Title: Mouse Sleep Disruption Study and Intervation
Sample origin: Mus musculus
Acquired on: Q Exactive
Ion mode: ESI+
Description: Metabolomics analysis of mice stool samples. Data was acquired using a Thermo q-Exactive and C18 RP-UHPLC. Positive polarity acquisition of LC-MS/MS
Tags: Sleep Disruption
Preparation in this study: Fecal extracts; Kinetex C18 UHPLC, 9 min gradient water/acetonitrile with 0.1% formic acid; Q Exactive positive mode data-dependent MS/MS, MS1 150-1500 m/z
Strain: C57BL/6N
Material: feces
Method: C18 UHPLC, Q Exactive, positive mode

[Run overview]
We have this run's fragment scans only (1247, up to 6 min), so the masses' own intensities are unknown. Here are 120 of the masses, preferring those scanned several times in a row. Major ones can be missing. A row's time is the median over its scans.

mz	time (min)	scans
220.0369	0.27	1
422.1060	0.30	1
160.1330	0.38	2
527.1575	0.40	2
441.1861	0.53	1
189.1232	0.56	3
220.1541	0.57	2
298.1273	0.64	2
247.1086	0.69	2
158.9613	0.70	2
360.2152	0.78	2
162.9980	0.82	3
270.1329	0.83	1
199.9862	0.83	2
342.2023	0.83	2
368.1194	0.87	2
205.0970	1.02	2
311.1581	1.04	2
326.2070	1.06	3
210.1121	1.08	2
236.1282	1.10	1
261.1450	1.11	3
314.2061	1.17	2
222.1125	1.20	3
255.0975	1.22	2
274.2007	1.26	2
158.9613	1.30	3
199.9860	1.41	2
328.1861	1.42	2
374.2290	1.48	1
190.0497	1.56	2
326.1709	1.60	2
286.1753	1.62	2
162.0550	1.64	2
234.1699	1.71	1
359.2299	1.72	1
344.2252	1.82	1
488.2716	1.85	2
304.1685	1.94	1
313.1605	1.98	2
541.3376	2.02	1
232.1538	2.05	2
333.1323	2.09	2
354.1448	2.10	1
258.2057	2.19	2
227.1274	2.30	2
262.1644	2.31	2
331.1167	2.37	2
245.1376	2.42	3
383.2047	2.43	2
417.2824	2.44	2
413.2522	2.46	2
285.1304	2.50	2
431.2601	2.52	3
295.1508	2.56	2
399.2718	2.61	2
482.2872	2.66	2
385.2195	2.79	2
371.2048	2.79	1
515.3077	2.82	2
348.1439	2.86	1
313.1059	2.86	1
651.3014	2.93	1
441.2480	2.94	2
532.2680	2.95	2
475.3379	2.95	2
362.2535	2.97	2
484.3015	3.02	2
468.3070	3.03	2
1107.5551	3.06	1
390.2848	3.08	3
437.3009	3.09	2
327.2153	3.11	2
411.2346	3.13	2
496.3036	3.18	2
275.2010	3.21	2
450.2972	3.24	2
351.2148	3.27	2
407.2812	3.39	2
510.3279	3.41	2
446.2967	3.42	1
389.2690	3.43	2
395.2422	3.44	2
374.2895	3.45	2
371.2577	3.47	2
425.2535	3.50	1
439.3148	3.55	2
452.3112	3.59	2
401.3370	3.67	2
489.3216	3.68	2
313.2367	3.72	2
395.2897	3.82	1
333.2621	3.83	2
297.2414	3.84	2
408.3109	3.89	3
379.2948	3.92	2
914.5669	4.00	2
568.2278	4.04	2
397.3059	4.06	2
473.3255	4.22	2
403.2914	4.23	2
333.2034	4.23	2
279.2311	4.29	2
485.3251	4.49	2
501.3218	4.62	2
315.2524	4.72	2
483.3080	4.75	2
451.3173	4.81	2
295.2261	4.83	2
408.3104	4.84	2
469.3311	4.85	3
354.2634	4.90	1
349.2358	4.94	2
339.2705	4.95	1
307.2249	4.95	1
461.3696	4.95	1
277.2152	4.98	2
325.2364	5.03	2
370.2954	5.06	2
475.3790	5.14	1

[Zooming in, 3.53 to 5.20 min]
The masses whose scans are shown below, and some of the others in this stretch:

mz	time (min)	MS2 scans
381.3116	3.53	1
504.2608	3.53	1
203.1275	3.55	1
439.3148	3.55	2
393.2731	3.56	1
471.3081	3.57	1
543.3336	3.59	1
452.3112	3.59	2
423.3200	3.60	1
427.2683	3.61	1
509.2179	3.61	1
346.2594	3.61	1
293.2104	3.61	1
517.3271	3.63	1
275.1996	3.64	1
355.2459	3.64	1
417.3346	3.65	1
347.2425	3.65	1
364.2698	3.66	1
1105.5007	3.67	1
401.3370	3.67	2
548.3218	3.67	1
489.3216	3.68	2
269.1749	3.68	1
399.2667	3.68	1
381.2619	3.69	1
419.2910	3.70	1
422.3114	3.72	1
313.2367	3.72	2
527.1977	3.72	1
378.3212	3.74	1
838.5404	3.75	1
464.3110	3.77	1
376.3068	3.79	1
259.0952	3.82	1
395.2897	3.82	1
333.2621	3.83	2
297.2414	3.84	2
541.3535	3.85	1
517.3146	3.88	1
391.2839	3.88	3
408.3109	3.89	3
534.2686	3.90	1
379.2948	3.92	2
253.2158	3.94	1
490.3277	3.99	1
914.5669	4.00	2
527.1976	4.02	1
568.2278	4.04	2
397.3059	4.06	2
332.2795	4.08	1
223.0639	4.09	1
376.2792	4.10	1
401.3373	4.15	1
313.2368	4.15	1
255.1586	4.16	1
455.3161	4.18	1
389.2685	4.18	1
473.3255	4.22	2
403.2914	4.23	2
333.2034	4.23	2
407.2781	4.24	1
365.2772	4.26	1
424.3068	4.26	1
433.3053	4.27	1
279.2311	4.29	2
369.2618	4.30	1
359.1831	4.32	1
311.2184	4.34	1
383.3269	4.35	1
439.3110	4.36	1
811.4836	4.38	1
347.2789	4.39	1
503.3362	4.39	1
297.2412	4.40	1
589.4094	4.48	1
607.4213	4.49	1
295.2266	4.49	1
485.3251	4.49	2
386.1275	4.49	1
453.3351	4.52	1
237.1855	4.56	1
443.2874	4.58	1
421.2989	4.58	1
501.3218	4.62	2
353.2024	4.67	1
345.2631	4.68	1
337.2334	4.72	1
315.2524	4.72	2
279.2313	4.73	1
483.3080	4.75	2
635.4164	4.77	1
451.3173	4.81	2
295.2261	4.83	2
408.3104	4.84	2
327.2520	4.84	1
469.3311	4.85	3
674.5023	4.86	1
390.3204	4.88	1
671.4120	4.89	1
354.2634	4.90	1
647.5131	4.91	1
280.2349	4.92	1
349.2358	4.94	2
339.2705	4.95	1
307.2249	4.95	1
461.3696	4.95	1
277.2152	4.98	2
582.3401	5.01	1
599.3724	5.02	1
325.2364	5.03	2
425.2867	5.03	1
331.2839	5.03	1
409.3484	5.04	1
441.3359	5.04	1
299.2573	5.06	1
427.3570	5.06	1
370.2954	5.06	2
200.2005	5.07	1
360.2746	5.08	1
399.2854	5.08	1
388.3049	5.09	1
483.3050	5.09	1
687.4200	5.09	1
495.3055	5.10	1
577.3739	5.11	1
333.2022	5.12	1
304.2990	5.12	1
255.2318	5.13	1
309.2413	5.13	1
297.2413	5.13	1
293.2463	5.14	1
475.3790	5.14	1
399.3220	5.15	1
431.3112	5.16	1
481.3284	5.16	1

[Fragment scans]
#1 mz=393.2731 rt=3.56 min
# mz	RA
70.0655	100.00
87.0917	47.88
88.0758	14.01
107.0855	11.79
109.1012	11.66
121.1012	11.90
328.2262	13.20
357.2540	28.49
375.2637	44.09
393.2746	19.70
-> Tentative composition C22H37N2O4+. Confidence 0.75.

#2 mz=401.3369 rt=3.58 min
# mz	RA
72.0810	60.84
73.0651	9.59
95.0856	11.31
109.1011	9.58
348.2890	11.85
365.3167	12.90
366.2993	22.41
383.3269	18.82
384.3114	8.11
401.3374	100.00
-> Fragment formulas: 383.3269 C22H43N2O3+, 366.2993 C22H40NO3+, 72.0810 C4H10N+. C22H45N2O4+; most likely C22H44N2O4 as [M+H]+. No structure assigned. Confidence 0.97.

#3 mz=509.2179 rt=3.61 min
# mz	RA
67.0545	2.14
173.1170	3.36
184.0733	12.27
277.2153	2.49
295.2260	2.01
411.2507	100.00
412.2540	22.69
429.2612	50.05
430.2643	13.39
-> Fragments: 429.2612 C24H38NaO5+, 411.2507 C24H36NaO4+. C24H38NaO8S+; most likely C24H38O8S as [M+Na]+. No structure assigned. Confidence 0.98. Likely class: Steroids and steroid derivatives.
Chance of each structure for C24H38O8S [M+Na]+: CC(CCC(=O)O)C1CCC2C3C(O)CC4CC(OS(=O)(=O)O)CCC4(C)C3CC(=O)C12C (in silico): 13%; CC(CCC(=O)O)C1CCC2C3C(OS(=O)(=O)O)CC4CC(=O)CCC4(C)C3CC(O)C12C: 13%; CC(CCC(=O)O)C1CCC2C3C(=O)CC4CC(O)CCC4(C)C3CC(OS(=O)(=O)O)C12C (in silico): 3%; other: 71%

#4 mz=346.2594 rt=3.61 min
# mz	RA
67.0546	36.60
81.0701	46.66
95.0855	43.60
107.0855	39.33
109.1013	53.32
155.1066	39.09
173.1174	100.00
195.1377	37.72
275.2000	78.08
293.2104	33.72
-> Fragments: 275.2000 C18H27O2+, 173.1174 C9H17O3+, 109.1013 C8H13+, 81.0701 C6H9+. C18H36NO5+; most likely C18H32O5 as [M+NH4]+. No structure assigned. Confidence 0.99. Likely class: Fatty Acyls.

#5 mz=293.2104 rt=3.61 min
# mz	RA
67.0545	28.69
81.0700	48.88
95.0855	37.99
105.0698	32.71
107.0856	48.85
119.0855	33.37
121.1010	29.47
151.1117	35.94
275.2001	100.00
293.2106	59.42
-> Composition C18H29O3+; not identified further. Confidence 1.00. Likely class: Fatty Acyls.

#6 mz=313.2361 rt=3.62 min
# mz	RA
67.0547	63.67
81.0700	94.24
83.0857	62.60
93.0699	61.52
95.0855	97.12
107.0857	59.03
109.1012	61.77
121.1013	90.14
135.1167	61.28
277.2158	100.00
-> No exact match. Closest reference: FA 18:2;O ([M+H]+ 297.2424), shifted by +15.9949 (+O). Likely C18H32O4, observed as [M+H]+. Most simply an extra oxygen (hydroxylated or oxidized form), position undetermined. The scaffold is a hypothesis.

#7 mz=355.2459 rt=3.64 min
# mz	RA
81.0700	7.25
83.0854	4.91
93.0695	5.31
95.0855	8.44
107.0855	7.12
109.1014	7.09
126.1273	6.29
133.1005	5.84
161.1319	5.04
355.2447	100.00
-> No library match. No formula scored well. Small ions: 126.1273 C8H16N+, 109.1014 C8H13+, 107.0855 C8H11+, 95.0855 C7H11+, 81.0700 C6H9+.

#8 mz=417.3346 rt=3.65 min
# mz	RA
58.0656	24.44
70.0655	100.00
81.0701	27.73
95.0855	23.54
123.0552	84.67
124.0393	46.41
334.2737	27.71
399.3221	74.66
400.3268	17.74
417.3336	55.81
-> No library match. No formula scored well. Small ions: 95.0855 C7H11+, 81.0701 C6H9+, 70.0655 C4H8N+, 58.0656 C3H8N+. Often a marker: 70.0655 (proline immonium); isomers are possible.

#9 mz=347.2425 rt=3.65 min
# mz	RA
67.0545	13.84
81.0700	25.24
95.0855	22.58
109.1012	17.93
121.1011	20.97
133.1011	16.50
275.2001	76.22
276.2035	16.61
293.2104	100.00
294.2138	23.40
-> C18H35O6+; most likely C18H34O6 as [M+H]+. No structure assigned. Confidence 1.00. Likely class: Fatty Acyls.

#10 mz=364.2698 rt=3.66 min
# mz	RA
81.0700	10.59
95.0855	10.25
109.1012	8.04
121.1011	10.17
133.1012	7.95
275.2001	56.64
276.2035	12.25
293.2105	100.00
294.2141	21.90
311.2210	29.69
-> Comes out with scan 9, and the two masses fit one molecule, C18H34O6, as [M+H]+ there and [M+NH4]+ here. The ion is then C18H38NO6+.

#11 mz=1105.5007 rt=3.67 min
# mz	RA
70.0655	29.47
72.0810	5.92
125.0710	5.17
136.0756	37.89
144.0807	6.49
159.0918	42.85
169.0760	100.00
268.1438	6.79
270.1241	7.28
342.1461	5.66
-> Tentative composition C55H69N12O13+. This scan alone may not settle the call. Confidence 0.69.

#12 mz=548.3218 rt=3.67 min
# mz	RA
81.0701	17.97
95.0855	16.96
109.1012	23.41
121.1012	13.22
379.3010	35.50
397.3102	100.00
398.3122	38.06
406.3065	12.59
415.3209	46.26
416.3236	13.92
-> Tentative composition C27H50NO8S+.

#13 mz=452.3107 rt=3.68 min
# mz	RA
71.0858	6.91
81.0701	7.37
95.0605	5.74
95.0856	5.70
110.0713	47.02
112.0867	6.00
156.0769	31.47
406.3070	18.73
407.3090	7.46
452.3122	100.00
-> C24H42N3O5+; most likely C24H41N3O5 as [M+H]+. No structure assigned. Confidence 0.87. Likely class: Carboxylic acids and derivatives.
Chance of each structure for C24H41N3O5 [M+H]+: O=C(O)CCCCCCCCCCCCCCCCC(=O)NC(Cc1cnc[nH]1)C(=O)O (in silico): 12%; O=C(CCCCCCCC1OC1CCCCCCCCO)NC(Cc1cnc[nH]1)C(=O)O (in silico): 4%; other: 84%

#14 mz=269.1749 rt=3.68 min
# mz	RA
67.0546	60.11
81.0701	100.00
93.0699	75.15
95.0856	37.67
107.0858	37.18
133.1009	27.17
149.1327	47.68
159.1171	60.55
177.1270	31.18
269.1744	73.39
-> Fragment formulas: 159.1171 C12H15+, 93.0699 C7H9+, 81.0701 C6H9+, 67.0546 C5H7+. Composition C15H25O4+; not identified further. Confidence 1.00.

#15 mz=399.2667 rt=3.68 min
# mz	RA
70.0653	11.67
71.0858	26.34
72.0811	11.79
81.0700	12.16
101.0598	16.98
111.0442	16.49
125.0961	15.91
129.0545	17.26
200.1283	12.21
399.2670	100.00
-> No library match. Ranked ion formulas (unconfirmed): C21H39N2O3S+, score 0.34. Small ions: 81.0700 C6H9+, 72.0811 C4H10N+, 71.0858 C5H11+, 70.0653 C4H8N+. Often a marker: 70.0653 (proline immonium); isomers are possible.

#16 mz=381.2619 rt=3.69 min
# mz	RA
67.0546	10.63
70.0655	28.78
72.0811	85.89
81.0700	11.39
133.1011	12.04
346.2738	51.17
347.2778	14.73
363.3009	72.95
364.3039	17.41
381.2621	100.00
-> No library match. No formula scored well. Small ions: 133.1011 C10H13+, 81.0700 C6H9+, 72.0811 C4H10N+, 70.0655 C4H8N+, 67.0546 C5H7+. Often a marker: 70.0655 (proline immonium); isomers are possible.

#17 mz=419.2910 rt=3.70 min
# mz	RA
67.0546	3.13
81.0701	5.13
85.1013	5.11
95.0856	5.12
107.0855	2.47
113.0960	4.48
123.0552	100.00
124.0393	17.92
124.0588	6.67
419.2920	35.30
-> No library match. Ranked ion formulas (unconfirmed): C24H39N2O4+, score 0.31. Small ions: 95.0856 C7H11+, 85.1013 C6H13+, 81.0701 C6H9+.

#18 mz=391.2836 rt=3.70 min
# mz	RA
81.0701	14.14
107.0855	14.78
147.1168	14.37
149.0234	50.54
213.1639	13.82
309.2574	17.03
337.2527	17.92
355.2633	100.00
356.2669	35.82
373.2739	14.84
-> Likely 12-Ketolithocholic acid, CC(CCC(=O)O)C1CCC2C3CCC4CC(O)CCC4(C)C3CC(=O)C12C or a close isomer (C24H38O4, [M+H]+). Confidence 0.73. Likely class: Steroids and steroid derivatives.
Chance of each structure for C24H38O4 [M+H]+: 12-Ketolithocholic acid, CC(CCC(=O)O)C1CCC2C3CCC4CC(O)CCC4(C)C3CC(=O)C12C: 28%; 3beta-Hydroxy-11-oxo-5beta-cholan-24-oic Acid, CC(CCC(=O)O)C1CCC2C3CCC4CC(O)CCC4(C)C3C(=O)CC12C: 12%; 3alpha,7beta-Dihydroxy-5beta-chol-22-en-24-oic Acid, CC(C=CC(=O)O)C1CCC2C3C(O)CC4CC(O)CCC4(C)C3CCC12C: 6%; 7beta-Hydroxy-12-oxo-5beta-cholan-24-oic Acid, CC(CCC(=O)O)C1CCC2C3C(O)CC4CCCCC4(C)C3CC(=O)C12C: 5%; other: 49%

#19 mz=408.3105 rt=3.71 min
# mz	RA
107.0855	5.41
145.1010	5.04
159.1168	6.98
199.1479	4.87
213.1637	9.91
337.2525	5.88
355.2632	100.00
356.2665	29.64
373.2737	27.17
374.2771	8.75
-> Assigned ions: 373.2737 C24H37O3+, 355.2632 C24H35O2+, 213.1637 C16H21+, 159.1168 C12H15+. [M+NH4]+ of C24H38O4; a weak lead is 7alpha-hydroxy-3-oxo-5beta-cholan-24-oate, CC(CCC(=O)O)C1CCC2C3C(O)CC4CC(=O)CCC4(C)C3CCC12C or something close to it. Confidence 0.69. Likely class: Steroids and steroid derivatives.

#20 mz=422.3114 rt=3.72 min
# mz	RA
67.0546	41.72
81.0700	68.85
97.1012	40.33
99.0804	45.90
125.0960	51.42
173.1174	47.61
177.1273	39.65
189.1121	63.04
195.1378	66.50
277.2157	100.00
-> Probably MG 18:1;O3, C21H40O7, as [M+NH4]+. Confidence 0.84.

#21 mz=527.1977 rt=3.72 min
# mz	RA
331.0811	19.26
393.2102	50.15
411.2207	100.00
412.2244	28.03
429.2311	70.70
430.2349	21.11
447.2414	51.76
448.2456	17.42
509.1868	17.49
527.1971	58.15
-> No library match. No formula scored well. Mass differences fit H2O to 509.1868, SO3 to 447.2414.

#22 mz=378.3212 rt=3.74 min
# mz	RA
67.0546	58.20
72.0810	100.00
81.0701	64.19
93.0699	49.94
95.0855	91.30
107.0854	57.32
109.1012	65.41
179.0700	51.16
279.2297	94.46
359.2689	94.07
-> Tentative composition C20H44NO5+. This scan alone may not settle the call. Confidence 0.74.

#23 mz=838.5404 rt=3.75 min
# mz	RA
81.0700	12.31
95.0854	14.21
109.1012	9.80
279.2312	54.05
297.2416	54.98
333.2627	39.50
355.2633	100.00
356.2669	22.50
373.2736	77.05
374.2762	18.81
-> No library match. No formula scored well. Small ions: 109.1012 C8H13+, 95.0854 C7H11+, 81.0700 C6H9+.

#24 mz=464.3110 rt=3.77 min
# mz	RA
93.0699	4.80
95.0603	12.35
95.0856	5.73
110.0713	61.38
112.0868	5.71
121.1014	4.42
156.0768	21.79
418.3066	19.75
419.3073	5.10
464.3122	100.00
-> Composition C25H42N3O5+; not identified further. Confidence 0.94. Likely class: Carboxylic acids and derivatives. This scan alone may not settle the call.

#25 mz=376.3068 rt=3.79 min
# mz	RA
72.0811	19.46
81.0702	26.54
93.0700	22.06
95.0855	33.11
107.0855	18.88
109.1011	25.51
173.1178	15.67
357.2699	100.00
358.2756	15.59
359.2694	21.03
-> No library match. No formula scored well. Small ions: 109.1011 C8H13+, 95.0855 C7H11+, 93.0700 C7H9+, 81.0702 C6H9+, 72.0811 C4H10N+.

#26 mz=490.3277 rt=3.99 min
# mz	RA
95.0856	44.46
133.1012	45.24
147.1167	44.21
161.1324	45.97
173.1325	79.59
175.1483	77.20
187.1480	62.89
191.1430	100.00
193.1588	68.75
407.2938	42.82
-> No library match. Ranked ion formulas (unconfirmed): C25H49NO6P+, score 0.34. Small ions: 173.1325 C13H17+, 161.1324 C12H17+, 147.1167 C11H15+, 133.1012 C10H13+, 95.0856 C7H11+.

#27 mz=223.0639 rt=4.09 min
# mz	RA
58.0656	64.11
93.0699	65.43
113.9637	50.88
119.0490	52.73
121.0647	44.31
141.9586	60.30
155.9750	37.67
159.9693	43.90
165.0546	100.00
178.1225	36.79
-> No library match. No formula scored well. Small ions: 93.0699 C7H9+, 58.0656 C3H8N+.

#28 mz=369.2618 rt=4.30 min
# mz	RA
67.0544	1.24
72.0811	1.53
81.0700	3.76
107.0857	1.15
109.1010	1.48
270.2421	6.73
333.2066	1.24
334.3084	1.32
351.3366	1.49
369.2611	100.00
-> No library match. No formula scored well. Small ions: 109.1010 C8H13+, 107.0857 C8H11+, 81.0700 C6H9+, 72.0811 C4H10N+, 67.0544 C5H7+.

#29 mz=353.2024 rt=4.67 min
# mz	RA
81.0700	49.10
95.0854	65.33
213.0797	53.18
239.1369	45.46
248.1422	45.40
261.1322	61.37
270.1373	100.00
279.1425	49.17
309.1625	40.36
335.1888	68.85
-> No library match. No formula scored well. Small ions: 95.0854 C7H11+, 81.0700 C6H9+.

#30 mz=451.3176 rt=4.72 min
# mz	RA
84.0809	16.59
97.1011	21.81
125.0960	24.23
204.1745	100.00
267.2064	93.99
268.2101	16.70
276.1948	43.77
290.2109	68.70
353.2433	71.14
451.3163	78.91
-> Assigned ions: 353.2433 C19H33N2O4+, 290.2109 C18H28NO2+, 276.1948 C17H26NO2+, 267.2064 C15H27N2O2+, 204.1745 C14H22N+, 125.0960 C8H13O+. C25H43N2O5+; most likely C25H42N2O5 as [M+H]+. No structure assigned. Confidence 0.73.

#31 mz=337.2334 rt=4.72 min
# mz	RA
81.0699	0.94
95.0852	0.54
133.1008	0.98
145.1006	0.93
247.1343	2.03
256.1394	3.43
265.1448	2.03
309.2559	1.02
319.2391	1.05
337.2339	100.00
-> Tentative composition C18H34NaO4+. This scan alone may not settle the call.

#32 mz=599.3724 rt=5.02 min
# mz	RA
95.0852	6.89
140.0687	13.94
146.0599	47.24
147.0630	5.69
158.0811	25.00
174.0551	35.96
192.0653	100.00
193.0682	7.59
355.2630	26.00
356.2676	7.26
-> Tentative composition C34H51N2O7+. Confidence 0.56.
Chance of each structure for C34H47NO7 [M+NH4]+: CC(CCC(=O)O)C1CCC2C3C(O)CC4CC(OC(=O)CC5C(=O)Nc6ccccc65)CCC4(C)C3CC(O)C12C (in silico): 17%; other: 83%

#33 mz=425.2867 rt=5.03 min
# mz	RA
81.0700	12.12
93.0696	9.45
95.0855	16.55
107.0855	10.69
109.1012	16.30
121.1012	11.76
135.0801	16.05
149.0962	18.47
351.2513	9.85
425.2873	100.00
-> C22H42NaO6+; most likely C22H42O6 as [M+Na]+. No structure assigned. Another ion of the same compound would help confirm this. Confidence 0.71.

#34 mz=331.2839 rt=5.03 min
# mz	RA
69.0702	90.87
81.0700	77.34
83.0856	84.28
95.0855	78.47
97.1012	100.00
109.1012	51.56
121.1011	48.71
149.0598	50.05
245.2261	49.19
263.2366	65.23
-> C19H39O4+; most likely C19H38O4 as [M+H]+. No structure assigned. Confidence 0.99. Likely class: Fatty Acyls.
Chance of each structure for C19H38O4 [M+H]+: methyl 9,18-dihydroxyoctadecanoate, COC(=O)CCCCCCCC(O)CCCCCCCCCO: 18%; methyl 10,18-dihydroxyoctadecanoate, COC(=O)CCCCCCCCC(O)CCCCCCCCO: 16%; methyl 9,10-dihydroxyoctadecanoate, CCCCCCCCC(O)C(O)CCCCCCCC(=O)OC: 4%; other: 62%

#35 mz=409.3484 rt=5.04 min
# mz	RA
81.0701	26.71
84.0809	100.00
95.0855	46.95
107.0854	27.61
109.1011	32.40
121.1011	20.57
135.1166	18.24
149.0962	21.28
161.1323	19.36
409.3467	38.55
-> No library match. No formula scored well. Small ions: 109.1011 C8H13+, 107.0854 C8H11+, 95.0855 C7H11+, 84.0809 C5H10N+, 81.0701 C6H9+. Often a marker: 84.0809 (lysine or pipecolate immonium); isomers are possible.

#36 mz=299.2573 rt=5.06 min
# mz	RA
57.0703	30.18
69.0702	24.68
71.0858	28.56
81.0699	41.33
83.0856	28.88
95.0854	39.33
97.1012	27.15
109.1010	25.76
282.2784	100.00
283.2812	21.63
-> Assigned product ions: 95.0854 C7H11+, 83.0856 C6H11+, 81.0699 C6H9+, 57.0703 C4H9+. C18H35O3+; most likely C18H34O3 as [M+H]+. No structure assigned. Confidence 0.82. Likely class: Fatty Acyls.
Chance of each structure for C18H34O3 [M+H]+: 9-Oxooctadecanoic acid, CCCCCCCCCC(=O)CCCCCCCC(=O)O: 46%; 10-Oxooctadecanoic acid, CCCCCCCCC(=O)CCCCCCCCC(=O)O: 5%; FA 18:1+1O, CCCCCCCCC1OC1CCCCCCCC(=O)O: 4%; other: 45%

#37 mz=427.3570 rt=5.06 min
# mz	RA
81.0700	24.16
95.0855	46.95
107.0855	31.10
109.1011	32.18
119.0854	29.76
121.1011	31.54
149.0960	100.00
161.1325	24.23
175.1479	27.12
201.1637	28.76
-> Composition C29H47O2+; not identified further. This scan alone may not settle the call. Confidence 0.97.

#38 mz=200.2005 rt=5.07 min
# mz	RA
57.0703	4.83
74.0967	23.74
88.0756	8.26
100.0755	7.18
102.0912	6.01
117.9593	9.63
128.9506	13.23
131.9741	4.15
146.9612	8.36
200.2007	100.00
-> C12H26NO+; most likely C12H25NO as [M+H]+. No structure assigned.

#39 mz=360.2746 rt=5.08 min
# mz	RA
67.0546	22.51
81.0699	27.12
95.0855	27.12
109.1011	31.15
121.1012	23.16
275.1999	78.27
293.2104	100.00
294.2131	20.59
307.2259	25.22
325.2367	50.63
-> Tentatively the lipid FA 18:2;O3 methyl ester (C19H34O5, [M+NH4]+). Confidence 0.51.

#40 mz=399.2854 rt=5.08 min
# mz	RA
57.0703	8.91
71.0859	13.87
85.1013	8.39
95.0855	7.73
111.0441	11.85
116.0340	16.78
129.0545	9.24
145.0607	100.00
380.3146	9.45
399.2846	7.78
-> Tentative composition C21H39N2O5+. Another ion of the same compound would help confirm this. Confidence 0.88.

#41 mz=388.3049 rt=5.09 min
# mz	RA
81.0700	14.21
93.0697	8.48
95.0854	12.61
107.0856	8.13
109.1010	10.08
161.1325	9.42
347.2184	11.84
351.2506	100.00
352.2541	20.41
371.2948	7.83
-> Tentative composition C21H42NO5+. Another ion of the same compound would help confirm this. Some main peaks are unassigned, so the spectrum may be mixed.

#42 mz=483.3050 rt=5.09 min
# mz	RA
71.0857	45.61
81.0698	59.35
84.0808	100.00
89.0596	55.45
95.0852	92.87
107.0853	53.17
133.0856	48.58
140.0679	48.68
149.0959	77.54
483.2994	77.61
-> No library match. Ranked ion formulas (unconfirmed): C25H43N2O7+, score 0.19. Small ions: 107.0853 C8H11+, 95.0852 C7H11+, 89.0596 C4H9O2+, 84.0808 C5H10N+, 81.0698 C6H9+. Often a marker: 89.0596 (polyethylene glycol unit), 84.0808 (lysine or pipecolate immonium); isomers are possible.

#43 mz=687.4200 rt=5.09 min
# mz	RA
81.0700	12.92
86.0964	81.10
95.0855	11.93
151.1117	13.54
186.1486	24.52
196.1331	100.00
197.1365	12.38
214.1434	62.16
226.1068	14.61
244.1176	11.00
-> C33H59N4O11+; most likely C33H55N3O11 as [M+NH4]+. No structure assigned. Confidence 0.89. Likely class: Peptidomimetics.
Chance of each structure for C33H55N3O11 [M+NH4]+: CC(C)C1OC(=O)C(C(C)C)N(C)C(=O)C(C(C)C)OC(=O)C(C(C)C(=O)O)N(C)C(=O)C(C(C)C)OC(=O)C(C(C)C)N(C)C1=O (in silico): 20%; CC(C)C1OC(=O)C(C(C)C)N(C)C(=O)C(C(C)C)OC(=O)C(C(C)C)N(C)C(=O)C(C(C)C(=O)O)OC(=O)C(C(C)C)N(C)C1=O (in silico): 3%; other: 77%

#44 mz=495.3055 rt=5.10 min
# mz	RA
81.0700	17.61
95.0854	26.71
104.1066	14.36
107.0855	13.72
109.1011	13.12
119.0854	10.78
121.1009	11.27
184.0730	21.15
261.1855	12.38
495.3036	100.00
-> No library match. Ranked ion formulas (unconfirmed): C26H43N2O7+, score 0.23. Small ions: 109.1011 C8H13+, 107.0855 C8H11+, 104.1066 C5H14NO+, 95.0854 C7H11+, 81.0700 C6H9+. Often a marker: 104.1066 (choline); isomers are possible.

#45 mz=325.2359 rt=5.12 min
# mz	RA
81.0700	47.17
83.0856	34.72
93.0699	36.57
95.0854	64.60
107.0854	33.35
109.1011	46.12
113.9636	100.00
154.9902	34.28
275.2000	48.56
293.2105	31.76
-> Comes out with scan 39, and the two masses fit one molecule, C19H34O5, as [M+NH4]+ there and [M+H-H2O]+ here. The ion is then C19H33O4+.

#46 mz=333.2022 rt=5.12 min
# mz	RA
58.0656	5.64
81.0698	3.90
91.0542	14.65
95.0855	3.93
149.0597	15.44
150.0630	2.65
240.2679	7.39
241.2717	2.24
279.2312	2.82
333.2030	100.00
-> Fragment formulas: 149.0597 C9H9O2+, 95.0855 C7H11+, 91.0542 C7H7+. Tentative composition C18H30NaO4+. Confidence 0.58.

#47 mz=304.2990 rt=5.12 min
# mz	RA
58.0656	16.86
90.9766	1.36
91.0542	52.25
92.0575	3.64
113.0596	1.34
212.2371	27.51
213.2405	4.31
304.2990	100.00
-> Likely Benzododecinium, CCCCCCCCCCCC[N+](C)(C)Cc1ccccc1 or a close isomer (C21H38N, [M]+). Confidence 0.83. Likely class: Benzene and substituted derivatives.

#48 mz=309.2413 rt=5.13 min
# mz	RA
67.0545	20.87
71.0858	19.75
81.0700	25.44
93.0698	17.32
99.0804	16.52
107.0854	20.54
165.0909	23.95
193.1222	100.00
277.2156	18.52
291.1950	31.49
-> Tentatively the lipid FA 19:3;O (C19H32O3, [M+H]+). Confidence 0.55.

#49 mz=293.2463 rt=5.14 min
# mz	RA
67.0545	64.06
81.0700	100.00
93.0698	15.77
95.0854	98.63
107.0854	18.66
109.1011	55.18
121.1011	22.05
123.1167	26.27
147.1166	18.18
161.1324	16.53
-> Fragment formulas: 95.0854 C7H11+, 81.0700 C6H9+, 67.0545 C5H7+. Tentatively the lipid FA 18:3 methyl ester (C19H32O2, [M+H]+). Confidence 0.58.

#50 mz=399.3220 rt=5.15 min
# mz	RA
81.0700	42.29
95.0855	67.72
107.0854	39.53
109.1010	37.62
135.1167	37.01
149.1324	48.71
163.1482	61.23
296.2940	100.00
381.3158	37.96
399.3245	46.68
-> Composition C27H43O2+; not identified further. Confidence 1.00.

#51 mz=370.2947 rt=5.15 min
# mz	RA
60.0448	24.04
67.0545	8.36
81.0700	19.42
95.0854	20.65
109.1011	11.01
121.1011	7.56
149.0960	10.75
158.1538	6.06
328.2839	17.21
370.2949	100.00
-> Tentative composition C21H40NO4+. Confidence 0.57.

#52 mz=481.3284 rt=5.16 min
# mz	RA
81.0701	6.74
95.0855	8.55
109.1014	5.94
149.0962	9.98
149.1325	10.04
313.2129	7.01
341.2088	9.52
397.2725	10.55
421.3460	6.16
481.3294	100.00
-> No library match. Ranked ion formulas (unconfirmed): C24H50O7P+, score 0.21; C31H45O4+, score 0.13. Small ions: 149.1325 C11H17+, 109.1014 C8H13+, 95.0855 C7H11+, 81.0701 C6H9+.

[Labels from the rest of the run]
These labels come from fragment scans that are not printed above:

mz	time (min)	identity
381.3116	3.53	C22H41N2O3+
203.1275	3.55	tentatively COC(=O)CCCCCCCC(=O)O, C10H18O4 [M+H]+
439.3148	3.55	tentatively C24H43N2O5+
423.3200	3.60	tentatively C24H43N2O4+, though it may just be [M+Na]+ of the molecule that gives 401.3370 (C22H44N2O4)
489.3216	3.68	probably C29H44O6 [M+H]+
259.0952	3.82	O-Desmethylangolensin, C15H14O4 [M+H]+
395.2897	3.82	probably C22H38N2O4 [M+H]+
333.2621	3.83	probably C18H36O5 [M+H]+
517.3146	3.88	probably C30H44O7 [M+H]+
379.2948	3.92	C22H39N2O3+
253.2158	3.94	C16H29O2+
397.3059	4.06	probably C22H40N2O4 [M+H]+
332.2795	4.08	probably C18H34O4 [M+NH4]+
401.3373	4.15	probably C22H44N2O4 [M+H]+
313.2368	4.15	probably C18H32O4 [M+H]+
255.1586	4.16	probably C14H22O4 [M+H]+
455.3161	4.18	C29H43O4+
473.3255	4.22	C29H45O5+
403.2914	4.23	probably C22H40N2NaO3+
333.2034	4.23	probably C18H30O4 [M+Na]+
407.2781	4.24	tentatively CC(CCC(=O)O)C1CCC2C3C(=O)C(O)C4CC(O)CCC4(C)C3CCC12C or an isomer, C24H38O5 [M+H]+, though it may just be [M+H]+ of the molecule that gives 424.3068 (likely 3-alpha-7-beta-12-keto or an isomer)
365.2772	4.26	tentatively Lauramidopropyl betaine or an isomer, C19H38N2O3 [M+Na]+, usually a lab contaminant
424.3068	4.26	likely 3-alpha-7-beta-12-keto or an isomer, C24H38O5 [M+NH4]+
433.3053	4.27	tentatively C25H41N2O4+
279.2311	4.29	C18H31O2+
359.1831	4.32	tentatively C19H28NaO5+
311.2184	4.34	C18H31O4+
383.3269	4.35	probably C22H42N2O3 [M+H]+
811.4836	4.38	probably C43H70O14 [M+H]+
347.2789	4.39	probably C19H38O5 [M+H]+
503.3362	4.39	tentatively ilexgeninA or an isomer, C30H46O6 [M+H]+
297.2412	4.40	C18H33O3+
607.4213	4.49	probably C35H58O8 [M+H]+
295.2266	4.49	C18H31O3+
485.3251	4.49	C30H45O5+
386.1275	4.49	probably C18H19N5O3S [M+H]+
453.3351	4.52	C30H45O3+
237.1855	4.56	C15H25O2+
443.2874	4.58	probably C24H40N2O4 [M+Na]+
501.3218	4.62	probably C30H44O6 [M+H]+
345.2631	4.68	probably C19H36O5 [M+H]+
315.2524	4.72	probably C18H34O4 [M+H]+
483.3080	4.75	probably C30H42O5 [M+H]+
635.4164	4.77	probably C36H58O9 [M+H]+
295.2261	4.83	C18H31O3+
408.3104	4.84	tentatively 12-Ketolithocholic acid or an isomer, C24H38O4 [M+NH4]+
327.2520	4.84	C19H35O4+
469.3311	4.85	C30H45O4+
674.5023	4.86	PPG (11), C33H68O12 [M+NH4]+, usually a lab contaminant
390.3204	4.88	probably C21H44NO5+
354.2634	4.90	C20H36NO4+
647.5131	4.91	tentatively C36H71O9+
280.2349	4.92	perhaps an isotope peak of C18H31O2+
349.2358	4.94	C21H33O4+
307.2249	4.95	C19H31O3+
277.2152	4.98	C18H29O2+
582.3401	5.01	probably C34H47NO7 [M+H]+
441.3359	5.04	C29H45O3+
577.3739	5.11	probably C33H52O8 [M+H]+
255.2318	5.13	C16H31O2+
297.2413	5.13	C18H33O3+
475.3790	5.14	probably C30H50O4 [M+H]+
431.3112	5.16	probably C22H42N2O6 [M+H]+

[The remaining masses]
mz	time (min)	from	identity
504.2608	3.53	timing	probably [M+NH4]+ of the molecule that gives 509.2179 (C24H38O8S)
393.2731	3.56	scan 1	tentatively C22H37N2O4+
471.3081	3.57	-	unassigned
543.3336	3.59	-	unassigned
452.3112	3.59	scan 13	probably C24H41N3O5 [M+H]+
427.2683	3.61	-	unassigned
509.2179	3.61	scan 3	probably C24H38O8S [M+Na]+
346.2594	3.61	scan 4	probably C18H32O5 [M+NH4]+
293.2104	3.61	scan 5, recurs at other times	C18H29O3+ (perhaps background, or a peak's tail)
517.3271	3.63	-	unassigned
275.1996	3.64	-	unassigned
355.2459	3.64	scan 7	unassigned
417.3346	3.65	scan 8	unassigned
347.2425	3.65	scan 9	probably C18H34O6 [M+H]+
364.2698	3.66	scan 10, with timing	probably [M+NH4]+ of the molecule that gives 347.2425 (C18H34O6)
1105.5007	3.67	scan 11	tentatively C55H69N12O13+
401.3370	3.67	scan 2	probably C22H44N2O4 [M+H]+
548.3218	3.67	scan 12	tentatively C27H50NO8S+
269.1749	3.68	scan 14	C15H25O4+
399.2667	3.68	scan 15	unassigned
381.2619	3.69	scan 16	unassigned
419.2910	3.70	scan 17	unassigned
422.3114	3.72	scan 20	likely MG 18:1;O3, C21H40O7 [M+NH4]+
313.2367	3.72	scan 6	probably C18H32O4 [M+H]+
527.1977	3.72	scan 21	unassigned
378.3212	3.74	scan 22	tentatively C20H44NO5+
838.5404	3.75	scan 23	unassigned
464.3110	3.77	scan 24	probably C25H42N3O5+
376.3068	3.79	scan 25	unassigned
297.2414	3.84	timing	probably [M+H-2H2O]+ of the molecule that gives 333.2621 (C18H36O5)
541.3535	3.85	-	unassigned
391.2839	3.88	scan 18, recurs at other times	likely 12-Ketolithocholic acid or an isomer, C24H38O4 [M+H]+ (perhaps background, or a peak's tail)
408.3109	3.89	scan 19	tentatively 7alpha-hydroxy-3-oxo-5beta-cholan-24-oate or an isomer, C24H38O4 [M+NH4]+
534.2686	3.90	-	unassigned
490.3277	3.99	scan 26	unassigned
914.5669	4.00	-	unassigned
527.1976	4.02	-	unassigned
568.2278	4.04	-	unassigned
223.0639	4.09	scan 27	unassigned
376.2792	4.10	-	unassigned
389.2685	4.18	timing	probably [M+H-H2O]+ of the molecule that gives 424.3068 (likely 3-alpha-7-beta-12-keto or an isomer)
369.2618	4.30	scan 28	unassigned
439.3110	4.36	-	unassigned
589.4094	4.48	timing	probably [M+H-H2O]+ of the molecule that gives 607.4213 (C35H58O8)
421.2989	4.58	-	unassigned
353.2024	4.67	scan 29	unassigned
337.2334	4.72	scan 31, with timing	probably [M+Na]+ of the molecule that gives 315.2524 (C18H34O4)
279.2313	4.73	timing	probably [M+H-2H2O]+ of the molecule that gives 315.2524 (C18H34O4)
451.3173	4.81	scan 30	probably C25H42N2O5 [M+H]+
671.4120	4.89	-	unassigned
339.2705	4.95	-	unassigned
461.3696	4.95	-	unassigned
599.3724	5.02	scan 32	tentatively C34H51N2O7+
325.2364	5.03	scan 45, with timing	probably [M+H-H2O]+ of the molecule that gives 360.2746 (tentatively FA 18:2;O3 methyl ester)
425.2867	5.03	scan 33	probably C22H42O6 [M+Na]+
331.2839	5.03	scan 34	probably C19H38O4 [M+H]+
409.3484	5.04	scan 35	unassigned
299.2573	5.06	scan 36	probably C18H34O3 [M+H]+
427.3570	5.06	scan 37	probably C29H47O2+
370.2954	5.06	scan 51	tentatively C21H40NO4+
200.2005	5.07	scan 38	probably C12H25NO [M+H]+
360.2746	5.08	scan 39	tentatively FA 18:2;O3 methyl ester, C19H34O5 [M+NH4]+
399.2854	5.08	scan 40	tentatively C21H39N2O5+
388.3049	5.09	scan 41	tentatively C21H42NO5+ (the spectrum may be mixed)
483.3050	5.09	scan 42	unassigned
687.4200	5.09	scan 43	probably C33H55N3O11 [M+NH4]+
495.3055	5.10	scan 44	unassigned
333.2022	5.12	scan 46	tentatively C18H30NaO4+
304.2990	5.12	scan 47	likely Benzododecinium or an isomer, C21H38N [M]+, usually a lab contaminant
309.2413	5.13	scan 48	tentatively FA 19:3;O, C19H32O3 [M+H]+
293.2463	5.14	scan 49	tentatively FA 18:3 methyl ester, C19H32O2 [M+H]+
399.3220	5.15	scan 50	C27H43O2+
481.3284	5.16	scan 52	unassigned

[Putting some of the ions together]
- At 3.61 min, 2 masses probably come from one molecule, C24H38O8S: 509.2179 [M+Na]+ and 504.2608 [M+NH4]+.
- At 3.65 min, 2 masses probably come from one molecule, C18H34O6: 347.2425 [M+H]+ and 364.2698 [M+NH4]+.
- At 3.83 min, 2 masses probably come from one molecule, C18H36O5: 333.2621 [M+H]+ and 297.2414 [M+H-2H2O]+.
- At 4.26 min, 2 masses probably come from one molecule, likely 3-alpha-7-beta-12-keto or an isomer (C24H38O5): 424.3068 [M+NH4]+ and 389.2685 [M+H-H2O]+.
- At 4.49 min, 2 masses probably come from one molecule, C35H58O8: 607.4213 [M+H]+ and 589.4094 [M+H-H2O]+.
- At 4.72 min, 3 masses probably come from one molecule, C18H34O4: 315.2524 [M+H]+, 337.2334 [M+Na]+ and 279.2313 [M+H-2H2O]+.
- At 5.08 min, 2 masses probably come from one molecule, tentatively FA 18:2;O3 methyl ester (C19H34O5): 360.2746 [M+NH4]+ and 325.2364 [M+H-H2O]+.